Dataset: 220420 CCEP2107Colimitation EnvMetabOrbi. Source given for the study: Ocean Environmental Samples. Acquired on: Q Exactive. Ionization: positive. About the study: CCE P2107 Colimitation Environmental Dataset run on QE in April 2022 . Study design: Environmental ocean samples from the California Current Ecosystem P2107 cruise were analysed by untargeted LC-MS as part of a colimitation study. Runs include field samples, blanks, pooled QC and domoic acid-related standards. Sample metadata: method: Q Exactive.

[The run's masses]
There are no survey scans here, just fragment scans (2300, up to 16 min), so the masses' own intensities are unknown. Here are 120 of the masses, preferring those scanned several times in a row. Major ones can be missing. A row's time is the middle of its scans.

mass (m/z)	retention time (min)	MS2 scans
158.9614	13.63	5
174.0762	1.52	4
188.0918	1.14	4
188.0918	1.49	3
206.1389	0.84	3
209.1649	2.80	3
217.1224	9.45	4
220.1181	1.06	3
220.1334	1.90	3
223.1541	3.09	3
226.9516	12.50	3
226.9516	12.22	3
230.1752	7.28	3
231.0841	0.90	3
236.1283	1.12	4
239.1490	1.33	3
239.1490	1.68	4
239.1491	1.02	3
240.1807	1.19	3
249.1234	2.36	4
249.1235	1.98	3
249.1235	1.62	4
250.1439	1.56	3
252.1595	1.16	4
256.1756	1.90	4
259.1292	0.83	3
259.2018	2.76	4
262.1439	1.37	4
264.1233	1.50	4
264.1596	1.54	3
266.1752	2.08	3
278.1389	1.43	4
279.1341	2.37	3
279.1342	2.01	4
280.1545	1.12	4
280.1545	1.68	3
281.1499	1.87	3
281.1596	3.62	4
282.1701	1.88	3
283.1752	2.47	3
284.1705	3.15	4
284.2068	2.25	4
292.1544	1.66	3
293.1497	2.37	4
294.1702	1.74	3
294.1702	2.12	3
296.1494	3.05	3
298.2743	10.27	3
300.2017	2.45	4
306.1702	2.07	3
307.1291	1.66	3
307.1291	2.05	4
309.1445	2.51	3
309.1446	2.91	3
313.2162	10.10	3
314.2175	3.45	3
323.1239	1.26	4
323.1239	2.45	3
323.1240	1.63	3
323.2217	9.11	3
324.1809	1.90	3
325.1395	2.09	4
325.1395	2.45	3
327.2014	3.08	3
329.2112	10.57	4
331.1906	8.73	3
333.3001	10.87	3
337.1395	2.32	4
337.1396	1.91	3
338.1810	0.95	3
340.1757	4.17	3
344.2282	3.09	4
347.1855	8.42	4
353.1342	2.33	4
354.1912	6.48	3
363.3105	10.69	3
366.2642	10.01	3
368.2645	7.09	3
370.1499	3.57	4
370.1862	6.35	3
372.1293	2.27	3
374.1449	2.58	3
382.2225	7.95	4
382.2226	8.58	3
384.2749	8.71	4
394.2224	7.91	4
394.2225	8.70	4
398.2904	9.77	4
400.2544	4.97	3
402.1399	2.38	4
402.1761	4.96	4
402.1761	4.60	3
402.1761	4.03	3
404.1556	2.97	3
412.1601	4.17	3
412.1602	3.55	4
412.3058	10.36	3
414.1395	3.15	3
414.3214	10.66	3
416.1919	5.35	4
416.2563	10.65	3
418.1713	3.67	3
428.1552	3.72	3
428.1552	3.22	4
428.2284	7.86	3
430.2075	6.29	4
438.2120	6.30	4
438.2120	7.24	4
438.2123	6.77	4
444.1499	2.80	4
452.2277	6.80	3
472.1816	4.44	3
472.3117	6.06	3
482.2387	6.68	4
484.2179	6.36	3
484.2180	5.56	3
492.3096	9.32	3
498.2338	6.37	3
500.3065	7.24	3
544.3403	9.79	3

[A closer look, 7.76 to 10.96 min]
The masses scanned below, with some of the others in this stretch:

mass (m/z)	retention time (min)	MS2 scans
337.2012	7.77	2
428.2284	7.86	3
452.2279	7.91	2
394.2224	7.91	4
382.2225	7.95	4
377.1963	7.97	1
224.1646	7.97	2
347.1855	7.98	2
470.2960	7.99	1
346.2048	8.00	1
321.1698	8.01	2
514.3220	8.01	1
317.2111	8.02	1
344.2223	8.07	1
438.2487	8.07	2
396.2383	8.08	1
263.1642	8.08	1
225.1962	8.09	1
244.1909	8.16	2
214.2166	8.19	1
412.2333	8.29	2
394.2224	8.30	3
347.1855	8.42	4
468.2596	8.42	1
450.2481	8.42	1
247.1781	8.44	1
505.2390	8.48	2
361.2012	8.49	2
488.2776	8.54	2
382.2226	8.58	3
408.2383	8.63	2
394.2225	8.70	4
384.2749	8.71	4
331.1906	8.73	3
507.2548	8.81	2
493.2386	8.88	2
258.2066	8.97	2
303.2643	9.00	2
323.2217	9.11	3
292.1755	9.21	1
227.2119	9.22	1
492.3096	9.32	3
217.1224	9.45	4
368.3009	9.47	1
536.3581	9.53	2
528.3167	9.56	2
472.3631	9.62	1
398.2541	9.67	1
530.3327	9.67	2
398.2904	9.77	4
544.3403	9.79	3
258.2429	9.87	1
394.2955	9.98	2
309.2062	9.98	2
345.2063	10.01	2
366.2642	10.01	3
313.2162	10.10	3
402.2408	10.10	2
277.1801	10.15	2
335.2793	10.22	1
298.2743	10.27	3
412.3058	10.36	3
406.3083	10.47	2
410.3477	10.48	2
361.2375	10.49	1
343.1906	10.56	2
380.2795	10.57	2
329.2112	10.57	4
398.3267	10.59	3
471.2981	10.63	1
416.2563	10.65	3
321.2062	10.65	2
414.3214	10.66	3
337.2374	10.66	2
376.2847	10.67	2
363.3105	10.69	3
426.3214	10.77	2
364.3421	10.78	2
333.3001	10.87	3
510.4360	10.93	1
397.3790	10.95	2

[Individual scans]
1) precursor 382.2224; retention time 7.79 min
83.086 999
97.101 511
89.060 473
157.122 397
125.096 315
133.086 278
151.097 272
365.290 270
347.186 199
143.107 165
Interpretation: Ion C20H32NO6+, likely [M+NH4]+ of C20H28O6; structure open. Estimated probability 1.00.
Assigned peaks: 347.186: C20H27O5+ (H2O + NH3 lost); 157.122: C9H17O2+; 151.097: C6H15O4+; 143.107: C8H15O2+; 133.086: C6H13O3+; 125.096: C8H13O+; 97.101: C7H13+; 89.060: C4H9O2+; 83.086: C6H11+

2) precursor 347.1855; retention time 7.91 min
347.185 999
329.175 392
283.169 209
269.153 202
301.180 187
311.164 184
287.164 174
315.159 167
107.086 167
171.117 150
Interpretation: The ion is C20H27O5+. Estimated probability 1.00.
Assigned peaks: 347.185: precursor; 329.175: C20H25O4+ (H2O lost); 315.159: C19H23O4+ (CH4O lost); 311.164: C20H23O3+ (2 H2O lost); 301.180: C19H25O3+ (CH2O2 lost); 287.164: C18H23O3+ (C2H4O2 lost); 283.169: C19H23O2+ (CH2O2 + H2O lost); 269.153: C18H21O2+ (C2H6O3 lost); 171.117: C13H15+; 107.086: C8H11+

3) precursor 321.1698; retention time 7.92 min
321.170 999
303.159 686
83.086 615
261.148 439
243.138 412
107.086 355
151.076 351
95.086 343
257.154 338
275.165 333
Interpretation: The ion is C18H25O5+. Estimated probability 1.00.
Assigned peaks: 321.170: precursor; 303.159: C18H23O4+ (H2O lost); 275.165: C17H23O3+ (CH2O2 lost); 261.148: C16H21O3+ (C2H4O2 lost); 257.154: C17H21O2+ (CH2O2 + H2O lost); 243.138: C16H19O2+ (C2H6O3 lost); 151.076: C9H11O2+; 107.086: C8H11+; 95.086: C7H11+; 83.086: C6H11+

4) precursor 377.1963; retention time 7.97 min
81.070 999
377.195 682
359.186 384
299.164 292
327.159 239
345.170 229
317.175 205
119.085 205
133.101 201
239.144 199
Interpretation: The ion is C21H29O6+. Estimated probability 1.00.
Assigned peaks: 377.195: precursor; 359.186: C21H27O5+ (H2O lost); 345.170: C20H25O5+ (CH4O lost); 327.159: C20H23O4+; 317.175: C19H25O4+ (C2H4O2 lost); 299.164: C19H23O3+ (C2H6O3 lost); 239.144: C17H19O+; 133.101: C10H13+; 119.085: C9H11+; 81.070: C6H9+

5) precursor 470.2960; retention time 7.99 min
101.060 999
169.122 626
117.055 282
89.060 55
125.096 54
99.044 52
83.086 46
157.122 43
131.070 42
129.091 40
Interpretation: Ion C21H44NO10+, likely [M+NH4]+ of C21H40O10; structure open. Estimated probability 0.93. Class: Carboxylic acids and derivatives.
Assigned peaks: 169.122: C10H17O2+; 157.122: C9H17O2+; 131.070: C6H11O3+; 129.091: C7H13O2+; 125.096: C8H13O+; 117.055: C5H9O3+; 101.060: C5H9O2+; 99.044: C5H7O2+; 89.060: C4H9O2+; 83.086: C6H11+

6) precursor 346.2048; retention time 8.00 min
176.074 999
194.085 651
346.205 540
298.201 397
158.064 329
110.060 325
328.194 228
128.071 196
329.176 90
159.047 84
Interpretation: Best ion formula, uncertain: C17H32NO4S+. Estimated probability 0.87.
Assigned peaks: 346.205: precursor; 328.194: C17H30NO3S+ (H2O lost); 298.201: C16H28NO4+ (CH4S lost); 194.085: C7H16NO3S+; 176.074: C7H14NO2S+; 159.047: C7H11O2S+; 158.064: C7H12NOS+; 128.071: C6H10NO2+; 110.060: C6H8NO+

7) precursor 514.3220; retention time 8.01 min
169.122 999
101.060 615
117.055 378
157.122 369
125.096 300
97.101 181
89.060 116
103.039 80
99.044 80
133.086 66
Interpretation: Ion C23H48NO11+, likely [M+NH4]+ of C23H44O11; structure open. Estimated probability 0.93.
Assigned peaks: 169.122: C10H17O2+; 157.122: C9H17O2+; 133.086: C6H13O3+; 125.096: C8H13O+; 117.055: C5H9O3+; 103.039: C4H7O3+; 101.060: C5H9O2+; 99.044: C5H7O2+; 97.101: C7H13+; 89.060: C4H9O2+

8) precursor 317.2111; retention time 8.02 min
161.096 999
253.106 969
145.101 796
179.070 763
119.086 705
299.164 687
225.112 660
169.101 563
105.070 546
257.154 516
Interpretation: The ion is C20H29O3+. Estimated probability 1.00.
Assigned peaks: 257.154: C17H21O2+ (C3H8O lost); 179.070: C10H11O3+; 169.101: C13H13+; 161.096: C11H13O+; 145.101: C11H13+; 119.086: C9H11+; 105.070: C8H9+

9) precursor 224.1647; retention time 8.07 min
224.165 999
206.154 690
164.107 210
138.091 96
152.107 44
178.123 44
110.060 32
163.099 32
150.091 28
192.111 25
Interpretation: Ion C13H22NO2+, likely [M+H]+ of C13H21NO2; structure open. Estimated probability 0.84.
Assigned peaks: 224.165: precursor; 206.154: C13H20NO+ (H2O lost); 178.123: C11H16NO+ (C2H6O lost); 164.107: C10H14NO+ (C3H8O lost); 152.107: C9H14NO+ (C4H8O lost); 150.091: C9H12NO+ (C4H10O lost); 138.091: C8H12NO+ (C5H10O lost); 110.060: C6H8NO+

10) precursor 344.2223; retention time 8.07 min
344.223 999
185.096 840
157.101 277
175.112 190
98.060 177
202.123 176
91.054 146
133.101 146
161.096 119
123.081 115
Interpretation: The ion is C21H30NO3+. Estimated probability 0.91.
Assigned peaks: 344.223: precursor; 202.123: C13H16NO+; 185.096: C13H13O+; 175.112: C12H15O+; 161.096: C11H13O+; 157.101: C12H13+; 133.101: C10H13+; 123.081: C8H11O+; 98.060: C5H8NO+; 91.054: C7H7+

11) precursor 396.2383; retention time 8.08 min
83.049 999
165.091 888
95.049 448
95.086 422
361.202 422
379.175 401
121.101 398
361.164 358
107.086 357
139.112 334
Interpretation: The ion is C21H34NO6+. Estimated probability 1.00.
Assigned peaks: 361.202: C21H29O5+ (H2O + NH3 lost); 165.091: C10H13O2+; 139.112: C9H15O+; 121.101: C9H13+; 107.086: C8H11+; 95.086: C7H11+; 95.049: C6H7O+; 83.049: C5H7O+

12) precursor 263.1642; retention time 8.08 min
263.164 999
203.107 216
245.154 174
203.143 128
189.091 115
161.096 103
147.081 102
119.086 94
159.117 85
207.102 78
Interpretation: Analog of parthenolide (C=C1C(=O)OC2C1CCC(C)=CCCC1(C)OC21); mass difference +14.0157, +CH2. (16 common, 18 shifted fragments) That gives C16H22O3 ([M+H]+). The scaffold is a hypothesis.
Assigned peaks: 263.164: precursor; 245.154: C16H21O2+ (H2O lost); 203.143: C14H19O+ (C2H4O2 lost); 203.107: C13H15O2+ (C3H8O lost); 189.091: C12H13O2+ (C4H10O lost); 161.096: C11H13O+; 159.117: C12H15+; 147.081: C10H11O+; 119.086: C9H11+

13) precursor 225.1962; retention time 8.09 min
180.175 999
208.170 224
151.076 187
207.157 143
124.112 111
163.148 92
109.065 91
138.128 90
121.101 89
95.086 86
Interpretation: The ion is C13H25N2O+. Estimated probability 0.98.
Assigned peaks: 208.170: C13H22NO+ (NH3 lost); 180.175: C12H22N+ (CH3NO lost); 163.148: C12H19+ (CH6N2O lost); 138.128: C9H16N+ (C4H9NO lost); 124.112: C8H14N+; 121.101: C9H13+; 109.065: C7H9O+; 95.086: C7H11+

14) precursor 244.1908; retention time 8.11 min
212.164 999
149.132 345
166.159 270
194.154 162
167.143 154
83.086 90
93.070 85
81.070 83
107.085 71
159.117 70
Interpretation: Ion C13H26NO3+, likely [M+H]+ of C13H25NO3; structure open. Estimated probability 1.00. Class: Fatty Acyls.
Assigned peaks: 212.164: C12H22NO2+ (CH4O lost); 194.154: C12H20NO+; 167.143: C11H19O+ (C2H7NO2 lost); 166.159: C11H20N+ (C2H6O3 lost); 159.117: C12H15+; 149.132: C11H17+; 107.085: C8H11+; 93.070: C7H9+; 83.086: C6H11+; 81.070: C6H9+

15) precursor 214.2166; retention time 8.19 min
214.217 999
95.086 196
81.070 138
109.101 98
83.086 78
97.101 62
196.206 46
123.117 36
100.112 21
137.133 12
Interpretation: Ion C13H28NO+, likely [M+H]+ of C13H27NO; structure open. Estimated probability 0.98.
Structure candidates for C13H27NO [M+H]+, most likely first: 2-aminotridec-4-en-1-ol, CCCCCCCCC=CCC(N)CO, p=23%; 13-aminotridecan-2-one, CC(=O)CCCCCCCCCCCN, p=13%; 11-(oxiran-2-yl)undecan-1-amine, NCCCCCCCCCCCC1CO1, p=8%; something else, p=56%
Assigned peaks: 214.217: precursor; 196.206: C13H26N+ (H2O lost); 137.133: C10H17+; 109.101: C8H13+; 100.112: C6H14N+; 97.101: C7H13+; 95.086: C7H11+; 83.086: C6H11+; 81.070: C6H9+

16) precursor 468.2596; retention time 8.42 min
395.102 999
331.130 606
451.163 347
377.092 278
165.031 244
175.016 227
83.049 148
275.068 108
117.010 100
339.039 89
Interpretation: Ion C24H38NO8+, likely [M+NH4]+ of C24H34O8; structure open. Much of the strong signal is not assigned to this ion.

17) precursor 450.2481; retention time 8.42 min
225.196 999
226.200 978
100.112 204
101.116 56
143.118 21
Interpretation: Best ion formula, uncertain: C24H36NO7+. This scan alone may not settle the call. Much of the strong signal is not assigned to this ion.

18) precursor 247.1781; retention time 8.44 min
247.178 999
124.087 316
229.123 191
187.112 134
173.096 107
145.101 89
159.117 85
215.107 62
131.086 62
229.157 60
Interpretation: The ion is C13H24N2NaO+. This ion alone may not settle the call.

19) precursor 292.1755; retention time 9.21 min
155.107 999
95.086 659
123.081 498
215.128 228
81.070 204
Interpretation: The ion is C13H26NO6+. Estimated probability 1.00.
Assigned peaks: 215.128: C11H19O4+ (C2H7NO2 lost); 155.107: C9H15O2+; 123.081: C8H11O+; 95.086: C7H11+; 81.070: C6H9+

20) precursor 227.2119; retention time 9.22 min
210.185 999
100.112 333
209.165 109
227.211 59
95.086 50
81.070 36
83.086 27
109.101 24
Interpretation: Ion C13H27N2O+, likely [M+H]+ of C13H26N2O; structure open. Estimated probability 0.79.
Assigned peaks: 227.211: precursor; 210.185: C13H24NO+ (NH3 lost); 100.112: C6H14N+; 95.086: C7H11+

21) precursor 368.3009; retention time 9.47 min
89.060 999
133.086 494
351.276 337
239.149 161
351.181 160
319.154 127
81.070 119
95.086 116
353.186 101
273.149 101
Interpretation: Ion C18H42NO6+, likely [M+NH4]+ of C18H38O6; structure open. Estimated probability 0.98. Class: Organooxygen compounds.
Structure candidates for C18H38O6 [M+NH4]+, most likely first: 3,6,9,12,15-Pentaoxatricosan-1-ol, CCCCCCCCOCCOCCOCCOCCOCCO, p=16%; something else, p=84%
Assigned peaks: 239.149: C10H23O6+; 133.086: C6H13O3+; 95.086: C7H11+; 89.060: C4H9O2+; 81.070: C6H9+

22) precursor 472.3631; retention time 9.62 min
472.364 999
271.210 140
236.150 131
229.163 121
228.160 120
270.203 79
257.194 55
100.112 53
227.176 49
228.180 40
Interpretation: Lipid: LDGTS 16:1 (C26H49NO6, [M+H]+).
Assigned peaks: 472.364: precursor; 236.150: C10H22NO5+; 228.160: C12H22NO3+; 100.112: C6H14N+

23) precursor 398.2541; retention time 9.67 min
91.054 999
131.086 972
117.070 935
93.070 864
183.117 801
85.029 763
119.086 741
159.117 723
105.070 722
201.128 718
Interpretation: Level 3: related to the [M+NH4]+ ion of 7-hydroxy-1,4a-dimethyl-9-oxo-7-propan-2-yl-2,3,4,4b,5,6,10,10a-octahydrophenanthrene-1-carboxylic acid, CC(C)C1(O)C=C2C(=O)CC3C(C)(C(=O)O)CCCC3(C)C2CC1, with +CH2O2 (+46.0055 Da). (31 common, 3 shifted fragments) So [M+NH4]+ of C21H32O6. Treat the relationship as a lead only.
Assigned peaks: 183.117: C14H15+; 159.117: C12H15+; 131.086: C10H11+; 119.086: C9H11+; 117.070: C9H9+; 105.070: C8H9+; 93.070: C7H9+; 91.054: C7H7+

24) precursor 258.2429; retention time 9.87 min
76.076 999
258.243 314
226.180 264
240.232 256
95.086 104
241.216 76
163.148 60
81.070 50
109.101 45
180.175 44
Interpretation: Ion C15H32NO2+, likely [M+H]+ of C15H31NO2; structure open. Estimated probability 0.99. Class: Fatty Acyls.
Assigned peaks: 258.243: precursor; 241.216: C15H29O2+ (NH3 lost); 240.232: C15H30NO+ (H2O lost); 180.175: C12H22N+; 163.148: C12H19+; 109.101: C8H13+; 95.086: C7H11+; 81.070: C6H9+; 76.076: C3H10NO+

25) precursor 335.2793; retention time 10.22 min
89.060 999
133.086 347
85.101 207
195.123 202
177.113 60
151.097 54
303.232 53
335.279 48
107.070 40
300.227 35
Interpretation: Level 3: related to the [M+H]+ ion of Tetraethyleneglycol monobutyl ether, CCCCOCCOCCOCCOCCO, with +C6H12 (+84.0939 Da). 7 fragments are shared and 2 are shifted. Formula C18H38O5, [M+H]+. Treat the relationship as a lead only.
Assigned peaks: 335.279: precursor; 195.123: C8H19O5+; 151.097: C6H15O4+; 107.070: C4H11O3+

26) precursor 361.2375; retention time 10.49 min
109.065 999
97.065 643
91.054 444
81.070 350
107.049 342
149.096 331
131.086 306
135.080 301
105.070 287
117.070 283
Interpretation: Level 3: related to the [M+H]+ ion of 4-Androsten-11beta-ol-3,17-dione, CC12CC(O)C3C(CCC4=CC(=O)CCC43C)C1CCC2=O, with +C3H6O (+58.0419 Da). (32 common, 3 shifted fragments) So [M+H]+ of C22H32O4. The scaffold is a hypothesis.
Assigned peaks: 149.096: C10H13O+; 135.080: C9H11O+; 131.086: C10H11+; 117.070: C9H9+; 109.065: C7H9O+; 107.049: C7H7O+; 105.070: C8H9+; 97.065: C6H9O+; 91.054: C7H7+; 81.070: C6H9+

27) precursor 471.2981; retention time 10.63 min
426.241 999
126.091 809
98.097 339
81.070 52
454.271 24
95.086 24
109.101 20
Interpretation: Formula C23H39FN4O5 ([M+H]+), rings plus double bonds: 6. No structure assigned.
Assigned peaks: 426.241: C21H33FN3O5+ (C2H7N lost); 126.091: C7H12NO+; 98.097: C6H12N+; 81.070: C6H9+

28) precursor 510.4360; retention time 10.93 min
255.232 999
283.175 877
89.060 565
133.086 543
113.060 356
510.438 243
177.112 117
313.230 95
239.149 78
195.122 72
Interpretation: Ion C27H60NO7+, likely [M+NH4]+ of C27H56O7; structure open. Estimated probability 0.95. Class: Organooxygen compounds.
Structure candidates for C27H56O7 [M+NH4]+, most likely first: CCCCCCCCCCCCCCCOCCOCCOCCOCCOCCOCCO, p=46%; something else, p=54%
Assigned peaks: 510.438: precursor; 283.175: C12H27O7+; 255.232: C16H31O2+; 239.149: C10H23O6+; 195.122: C8H19O5+; 113.060: C6H9O2+

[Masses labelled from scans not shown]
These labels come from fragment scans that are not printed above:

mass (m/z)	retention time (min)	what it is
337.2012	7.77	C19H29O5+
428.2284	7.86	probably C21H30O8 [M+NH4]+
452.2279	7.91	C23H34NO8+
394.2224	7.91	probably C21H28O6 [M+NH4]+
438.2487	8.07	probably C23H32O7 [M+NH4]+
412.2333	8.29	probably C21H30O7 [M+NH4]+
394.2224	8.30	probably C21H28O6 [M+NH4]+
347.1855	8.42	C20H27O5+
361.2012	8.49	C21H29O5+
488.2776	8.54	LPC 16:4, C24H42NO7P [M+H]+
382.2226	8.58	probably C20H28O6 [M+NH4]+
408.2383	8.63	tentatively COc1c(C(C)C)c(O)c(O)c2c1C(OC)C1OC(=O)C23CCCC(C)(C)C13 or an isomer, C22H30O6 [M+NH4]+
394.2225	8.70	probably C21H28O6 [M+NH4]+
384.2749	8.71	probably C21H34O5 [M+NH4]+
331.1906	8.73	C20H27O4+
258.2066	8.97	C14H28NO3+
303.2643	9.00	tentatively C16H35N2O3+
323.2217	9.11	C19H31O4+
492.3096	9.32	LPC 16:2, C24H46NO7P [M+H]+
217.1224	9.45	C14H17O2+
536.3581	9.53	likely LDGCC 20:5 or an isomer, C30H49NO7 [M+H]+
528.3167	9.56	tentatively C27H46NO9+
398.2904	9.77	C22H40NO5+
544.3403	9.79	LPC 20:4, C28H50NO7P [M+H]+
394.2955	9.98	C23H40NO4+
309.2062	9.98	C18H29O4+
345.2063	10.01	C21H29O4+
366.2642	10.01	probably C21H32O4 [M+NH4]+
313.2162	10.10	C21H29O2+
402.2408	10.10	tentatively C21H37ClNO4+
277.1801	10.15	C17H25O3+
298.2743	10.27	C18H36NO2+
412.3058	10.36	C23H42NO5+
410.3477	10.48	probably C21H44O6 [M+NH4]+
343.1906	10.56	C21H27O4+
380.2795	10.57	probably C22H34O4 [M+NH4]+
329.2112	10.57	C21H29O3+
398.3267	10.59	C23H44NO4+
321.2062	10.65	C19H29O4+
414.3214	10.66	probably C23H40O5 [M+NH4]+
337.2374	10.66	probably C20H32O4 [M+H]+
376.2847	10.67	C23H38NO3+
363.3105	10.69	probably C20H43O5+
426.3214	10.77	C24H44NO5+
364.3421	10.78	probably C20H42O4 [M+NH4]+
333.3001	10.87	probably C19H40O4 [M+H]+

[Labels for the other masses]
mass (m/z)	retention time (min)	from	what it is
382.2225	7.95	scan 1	probably C20H28O6 [M+NH4]+
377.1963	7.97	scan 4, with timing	probably [M+H]+ of the molecule that gives 394.2224 (C21H28O6)
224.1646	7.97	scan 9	probably C13H21NO2 [M+H]+
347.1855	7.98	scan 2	C20H27O5+
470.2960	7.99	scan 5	probably C21H40O10 [M+NH4]+
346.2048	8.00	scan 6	tentatively C17H32NO4S+
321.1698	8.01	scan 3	C18H25O5+
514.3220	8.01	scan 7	probably C23H44O11 [M+NH4]+
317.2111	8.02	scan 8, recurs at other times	C20H29O3+ (perhaps background, or a peak's tail)
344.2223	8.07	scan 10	C21H30NO3+
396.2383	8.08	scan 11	C21H34NO6+
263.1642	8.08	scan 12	probably C16H22O3 [M+H]+
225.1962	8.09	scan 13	C13H25N2O+
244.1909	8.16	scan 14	probably C13H25NO3 [M+H]+
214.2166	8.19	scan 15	probably C13H27NO [M+H]+
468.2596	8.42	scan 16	probably C24H34O8 [M+NH4]+ (the spectrum may be mixed)
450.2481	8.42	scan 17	tentatively C24H36NO7+ (the spectrum may be mixed)
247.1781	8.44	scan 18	probably C13H24N2NaO+
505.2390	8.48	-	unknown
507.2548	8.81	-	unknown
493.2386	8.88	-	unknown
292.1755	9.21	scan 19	C13H26NO6+
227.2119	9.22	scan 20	probably C13H26N2O [M+H]+
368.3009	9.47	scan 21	probably C18H38O6 [M+NH4]+
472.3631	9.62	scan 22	LDGTS 16:1, C26H49NO6 [M+H]+
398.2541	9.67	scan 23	probably C21H32O6 [M+NH4]+
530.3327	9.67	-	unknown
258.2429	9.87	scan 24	probably C15H31NO2 [M+H]+
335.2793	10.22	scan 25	probably C18H38O5 [M+H]+
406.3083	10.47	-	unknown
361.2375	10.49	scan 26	probably C22H32O4 [M+H]+
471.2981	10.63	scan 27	probably C23H39FN4O5 [M+H]+
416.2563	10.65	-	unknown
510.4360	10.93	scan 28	probably C27H56O7 [M+NH4]+
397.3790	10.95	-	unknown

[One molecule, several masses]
- At 7.91 min, 2 masses probably come from one molecule, C21H28O6: 394.2224 [M+NH4]+ and 377.1963 [M+H]+.